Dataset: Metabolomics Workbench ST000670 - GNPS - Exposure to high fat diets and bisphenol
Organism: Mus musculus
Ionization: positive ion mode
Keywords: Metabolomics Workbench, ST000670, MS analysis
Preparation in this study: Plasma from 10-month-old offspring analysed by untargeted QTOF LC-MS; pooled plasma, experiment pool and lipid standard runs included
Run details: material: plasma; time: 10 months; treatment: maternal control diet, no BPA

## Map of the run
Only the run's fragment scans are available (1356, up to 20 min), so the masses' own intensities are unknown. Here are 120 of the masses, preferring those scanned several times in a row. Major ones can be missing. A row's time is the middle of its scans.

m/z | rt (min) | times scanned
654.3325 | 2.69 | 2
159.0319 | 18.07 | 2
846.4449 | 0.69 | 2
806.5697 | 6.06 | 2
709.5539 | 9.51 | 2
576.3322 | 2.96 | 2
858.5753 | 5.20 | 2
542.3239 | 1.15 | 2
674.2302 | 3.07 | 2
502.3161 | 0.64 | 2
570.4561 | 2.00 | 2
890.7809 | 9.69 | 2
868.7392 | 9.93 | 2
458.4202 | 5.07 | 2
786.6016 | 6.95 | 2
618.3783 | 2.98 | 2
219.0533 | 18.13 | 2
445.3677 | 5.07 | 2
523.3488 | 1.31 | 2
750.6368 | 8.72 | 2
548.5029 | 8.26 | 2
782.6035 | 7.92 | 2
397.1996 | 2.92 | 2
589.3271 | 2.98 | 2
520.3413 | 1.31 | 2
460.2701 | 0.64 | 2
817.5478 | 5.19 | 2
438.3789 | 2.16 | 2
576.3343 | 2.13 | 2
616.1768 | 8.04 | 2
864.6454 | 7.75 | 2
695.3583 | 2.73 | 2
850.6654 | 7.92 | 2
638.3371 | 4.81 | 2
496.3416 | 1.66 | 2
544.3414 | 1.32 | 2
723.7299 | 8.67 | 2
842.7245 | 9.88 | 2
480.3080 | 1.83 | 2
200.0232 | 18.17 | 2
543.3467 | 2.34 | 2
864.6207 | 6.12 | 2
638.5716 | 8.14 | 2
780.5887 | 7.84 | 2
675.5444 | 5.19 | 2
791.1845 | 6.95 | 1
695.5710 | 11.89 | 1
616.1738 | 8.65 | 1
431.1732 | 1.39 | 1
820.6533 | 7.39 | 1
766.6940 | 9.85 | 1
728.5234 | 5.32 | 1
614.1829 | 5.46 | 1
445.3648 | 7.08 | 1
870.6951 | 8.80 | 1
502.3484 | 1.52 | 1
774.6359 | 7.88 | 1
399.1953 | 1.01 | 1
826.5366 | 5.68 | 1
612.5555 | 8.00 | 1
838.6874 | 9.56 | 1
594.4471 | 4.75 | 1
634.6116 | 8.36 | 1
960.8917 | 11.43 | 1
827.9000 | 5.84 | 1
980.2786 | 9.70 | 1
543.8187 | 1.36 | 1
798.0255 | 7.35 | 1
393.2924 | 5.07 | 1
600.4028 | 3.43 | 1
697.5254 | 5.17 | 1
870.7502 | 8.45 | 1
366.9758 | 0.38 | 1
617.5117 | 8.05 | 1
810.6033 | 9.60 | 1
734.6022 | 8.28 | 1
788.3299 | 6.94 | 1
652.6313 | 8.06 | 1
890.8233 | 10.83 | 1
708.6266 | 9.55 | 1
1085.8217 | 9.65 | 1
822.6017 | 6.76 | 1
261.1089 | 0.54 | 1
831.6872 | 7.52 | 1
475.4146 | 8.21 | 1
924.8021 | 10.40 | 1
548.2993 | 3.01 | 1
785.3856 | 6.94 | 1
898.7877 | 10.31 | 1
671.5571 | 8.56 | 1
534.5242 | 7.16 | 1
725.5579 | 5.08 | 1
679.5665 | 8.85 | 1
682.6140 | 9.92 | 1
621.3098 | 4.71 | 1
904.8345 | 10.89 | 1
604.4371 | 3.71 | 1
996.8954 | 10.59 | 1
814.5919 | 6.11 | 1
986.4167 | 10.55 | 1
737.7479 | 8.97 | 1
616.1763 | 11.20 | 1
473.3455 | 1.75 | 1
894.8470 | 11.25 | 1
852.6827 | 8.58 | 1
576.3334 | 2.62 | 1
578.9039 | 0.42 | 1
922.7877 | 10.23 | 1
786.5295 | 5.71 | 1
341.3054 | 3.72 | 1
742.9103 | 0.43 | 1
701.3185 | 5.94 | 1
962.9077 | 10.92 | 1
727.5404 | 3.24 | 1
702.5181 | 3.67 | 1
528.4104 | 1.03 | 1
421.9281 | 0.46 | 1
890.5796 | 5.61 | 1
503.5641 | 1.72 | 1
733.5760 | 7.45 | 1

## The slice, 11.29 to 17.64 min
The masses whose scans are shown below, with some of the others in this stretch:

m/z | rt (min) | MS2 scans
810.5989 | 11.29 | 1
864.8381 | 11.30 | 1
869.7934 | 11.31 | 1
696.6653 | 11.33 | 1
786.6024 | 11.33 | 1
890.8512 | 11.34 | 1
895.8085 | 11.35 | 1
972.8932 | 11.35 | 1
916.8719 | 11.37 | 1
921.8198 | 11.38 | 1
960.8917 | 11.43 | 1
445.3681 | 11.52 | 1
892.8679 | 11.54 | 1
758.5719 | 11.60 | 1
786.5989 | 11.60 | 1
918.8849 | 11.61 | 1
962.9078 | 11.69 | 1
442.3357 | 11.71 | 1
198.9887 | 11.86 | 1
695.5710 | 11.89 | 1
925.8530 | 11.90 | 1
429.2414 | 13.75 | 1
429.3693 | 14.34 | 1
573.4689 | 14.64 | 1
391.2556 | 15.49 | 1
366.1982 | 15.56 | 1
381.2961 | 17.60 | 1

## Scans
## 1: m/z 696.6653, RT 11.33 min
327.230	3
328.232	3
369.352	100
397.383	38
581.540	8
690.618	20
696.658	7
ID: Lipid: CE 20:1 (C47H82O2, [M+NH4]+).
Assigned peaks: 369.352 C27H45+; 397.383 C29H49+; 696.658 C47H86NO2+ (precursor)

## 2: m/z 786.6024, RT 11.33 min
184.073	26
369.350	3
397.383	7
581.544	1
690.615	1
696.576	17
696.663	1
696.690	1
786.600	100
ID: Level 3: PC 36:2 | C44H84NO8P | [M+H]+.
Assigned peaks: 184.073 C5H15NO4P+; 369.350 C27H45+; 397.383 C29H49+; 786.600 C44H85NO8P+ (precursor)

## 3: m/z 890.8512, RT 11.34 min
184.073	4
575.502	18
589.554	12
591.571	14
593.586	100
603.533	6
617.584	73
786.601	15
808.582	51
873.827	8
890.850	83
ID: Tentative composition C57H112NO5+.
Assigned peaks: 589.554 C39H73O3+; 591.571 C39H75O3+; 593.586 C39H77O3+; 617.584 C41H77O3+; 873.827 C57H109O5+ loss of NH3; 890.850 C57H112NO5+ (precursor)

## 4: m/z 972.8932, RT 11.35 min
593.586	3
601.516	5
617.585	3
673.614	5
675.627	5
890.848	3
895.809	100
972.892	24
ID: Ion C62H118NO6+, likely [M+NH4]+ of C62H114O6; structure open.
Assigned peaks: 601.516 C39H69O4+; 673.614 C44H81O4+; 675.627 C44H83O4+; 895.809 C59H107O5+; 972.892 C62H118NO6+ (precursor)

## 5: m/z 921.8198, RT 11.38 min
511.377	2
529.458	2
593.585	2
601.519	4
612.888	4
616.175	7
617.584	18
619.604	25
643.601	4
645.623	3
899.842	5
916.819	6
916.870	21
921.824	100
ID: Tentative composition C59H110NaO5+.
Assigned peaks: 511.377 C31H52NaO4+; 593.585 C39H77O3+; 645.623 C43H81O3+; 921.824 C59H110NaO5+ (precursor)

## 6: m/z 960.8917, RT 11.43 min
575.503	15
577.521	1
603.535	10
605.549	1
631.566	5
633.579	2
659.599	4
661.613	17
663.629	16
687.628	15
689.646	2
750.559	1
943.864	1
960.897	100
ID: triacylglycerol; TG 58:2; C61H114O6; [M+NH4]+.
Assigned peaks: 575.503 C37H67O4+; 577.521 C37H69O4+; 603.535 C39H71O4+; 631.566 C41H75O4+; 633.579 C41H77O4+; 659.599 C43H79O4+; 661.613 C43H81O4+; 663.629 C43H83O4+; 687.628 C45H83O4+; 689.646 C45H85O4+; 943.864 C61H115O6+ loss of NH3; 960.897 C61H118NO6+ (precursor)

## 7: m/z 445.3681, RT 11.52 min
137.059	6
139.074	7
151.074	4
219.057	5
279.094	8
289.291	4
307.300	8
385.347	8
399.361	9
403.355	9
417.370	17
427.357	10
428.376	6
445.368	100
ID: Ion formula C29H49O3+; adduct and structure open.
Chance of each structure for C29H48O3 [M+H]+: CC(=O)Oc1cc(C)c2c(c1)CCC(C)(CCCC(C)CCCC(C)CCCC(C)C)O2: 0.10; CC(=CCC1=C(C)C(=O)C2(C)OC2(C)C1=O)CCCC(C)CCCC(C)CCCC(C)C: 0.04; not listed: 0.86
Assigned peaks: 137.059 C8H9O2+; 289.291 C21H37+ loss of C8H12O3; 307.300 C21H39O+ loss of C8H10O2; 385.347 C27H45O+ loss of C2H4O2; 399.361 C28H47O+ loss of CH2O2; 403.355 C27H47O2+ loss of C2H2O; 417.370 C28H49O2+ loss of CO; 427.357 C29H47O2+ loss of H2O; 445.368 C29H49O3+ (precursor)

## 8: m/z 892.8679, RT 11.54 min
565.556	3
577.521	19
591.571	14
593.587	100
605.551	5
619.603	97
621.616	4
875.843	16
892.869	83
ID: Tentative composition C57H114NO5+.
Assigned peaks: 591.571 C39H75O3+; 593.587 C39H77O3+; 619.603 C41H79O3+; 621.616 C41H81O3+; 875.843 C57H111O5+ loss of NH3; 892.869 C57H114NO5+ (precursor)

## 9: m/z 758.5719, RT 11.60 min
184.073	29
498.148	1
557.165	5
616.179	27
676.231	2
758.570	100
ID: Fragments are those of a phosphatidylcholine. Mass fits PC 34:2, C42H80NO8P, as [M+H]+. Only the total of carbons and double bonds is known.
Assigned peaks: 184.073 C5H15NO4P+; 758.570 C42H81NO8P+ (precursor)

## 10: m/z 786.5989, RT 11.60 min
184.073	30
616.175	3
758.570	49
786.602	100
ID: Level 3: PC 36:2 | C44H84NO8P | [M+H]+.
Assigned peaks: 184.073 C5H15NO4P+; 758.570 C42H81NO8P+ loss of C2H4; 786.602 C44H85NO8P+ (precursor)

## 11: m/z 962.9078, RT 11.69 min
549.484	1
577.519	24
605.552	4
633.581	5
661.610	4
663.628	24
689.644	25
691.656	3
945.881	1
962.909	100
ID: [M+NH4]+ of TG 58:1, C61H116O6 (rule-based lipid annotation).
Assigned peaks: 549.484 C35H65O4+; 577.519 C37H69O4+; 605.552 C39H73O4+; 633.581 C41H77O4+; 661.610 C43H81O4+; 663.628 C43H83O4+; 689.644 C45H85O4+; 691.656 C45H87O4+; 962.909 C61H120NO6+ (precursor)

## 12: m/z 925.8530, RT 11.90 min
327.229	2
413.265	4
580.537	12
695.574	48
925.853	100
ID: Ion formula C59H114NaO5+; adduct and structure open. This ion alone may not settle the call.

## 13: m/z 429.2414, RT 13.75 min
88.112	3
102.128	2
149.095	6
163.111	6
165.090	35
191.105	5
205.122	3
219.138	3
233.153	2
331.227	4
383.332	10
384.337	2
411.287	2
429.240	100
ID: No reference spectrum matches. Candidate ion formulas, none certain: C21H37N2O5S+ 0.09. By mass alone: 102.128 C6H16N+, 88.112 C5H14N+.

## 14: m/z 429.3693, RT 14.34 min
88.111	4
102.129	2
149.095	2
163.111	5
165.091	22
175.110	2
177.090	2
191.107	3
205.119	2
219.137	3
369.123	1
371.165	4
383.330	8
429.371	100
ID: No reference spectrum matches. Candidate ion formulas, none certain: C24H49N2O4+ 0.67. The first would be C24H48N2O4 as [M+H]+. If C24H49N2O4+: assigned product ions: 383.330 C22H43N2O3+, 219.137 C14H19O2+, 205.119 C8H17N2O4+, 191.107 C12H15O2+, 177.090 C11H13O2+, 165.091 C10H13O2+, 163.111 C11H15O+, 149.095 C10H13O+, 102.129 C6H16N+, 88.111 C5H14N+. Neutral losses: C2H6O to 383.330.

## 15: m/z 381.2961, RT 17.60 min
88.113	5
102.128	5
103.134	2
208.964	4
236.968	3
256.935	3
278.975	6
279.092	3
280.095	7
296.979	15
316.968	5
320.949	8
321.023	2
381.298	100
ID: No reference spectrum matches. No confident formula. By mass alone: 102.128 C6H16N+, 88.113 C5H14N+.

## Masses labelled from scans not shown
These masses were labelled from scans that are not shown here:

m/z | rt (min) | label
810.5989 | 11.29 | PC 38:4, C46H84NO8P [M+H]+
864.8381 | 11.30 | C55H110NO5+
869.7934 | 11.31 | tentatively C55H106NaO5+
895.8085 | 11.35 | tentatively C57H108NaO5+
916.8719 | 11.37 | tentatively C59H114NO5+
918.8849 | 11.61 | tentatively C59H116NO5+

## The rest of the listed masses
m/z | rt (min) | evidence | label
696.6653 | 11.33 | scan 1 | CE 20:1, C47H82O2 [M+NH4]+
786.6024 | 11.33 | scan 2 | PC 36:2, C44H84NO8P [M+H]+
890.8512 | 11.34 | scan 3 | tentatively C57H112NO5+
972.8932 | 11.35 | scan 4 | probably C62H114O6 [M+NH4]+
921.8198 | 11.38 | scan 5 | tentatively C59H110NaO5+
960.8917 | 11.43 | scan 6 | TG 58:2, C61H114O6 [M+NH4]+
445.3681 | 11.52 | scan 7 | C29H49O3+
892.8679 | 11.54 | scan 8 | tentatively C57H114NO5+
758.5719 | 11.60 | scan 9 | PC 34:2, C42H80NO8P [M+H]+
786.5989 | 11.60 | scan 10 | PC 36:2, C44H84NO8P [M+H]+
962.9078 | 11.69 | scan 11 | TG 58:1, C61H116O6 [M+NH4]+
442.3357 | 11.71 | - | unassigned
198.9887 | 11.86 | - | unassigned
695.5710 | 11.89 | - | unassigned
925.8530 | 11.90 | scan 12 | probably C59H114NaO5+
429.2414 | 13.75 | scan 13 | unassigned
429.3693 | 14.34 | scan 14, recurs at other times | unassigned (perhaps background, or a peak's tail)
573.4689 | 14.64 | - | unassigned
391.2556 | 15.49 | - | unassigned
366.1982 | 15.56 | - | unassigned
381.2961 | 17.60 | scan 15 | unassigned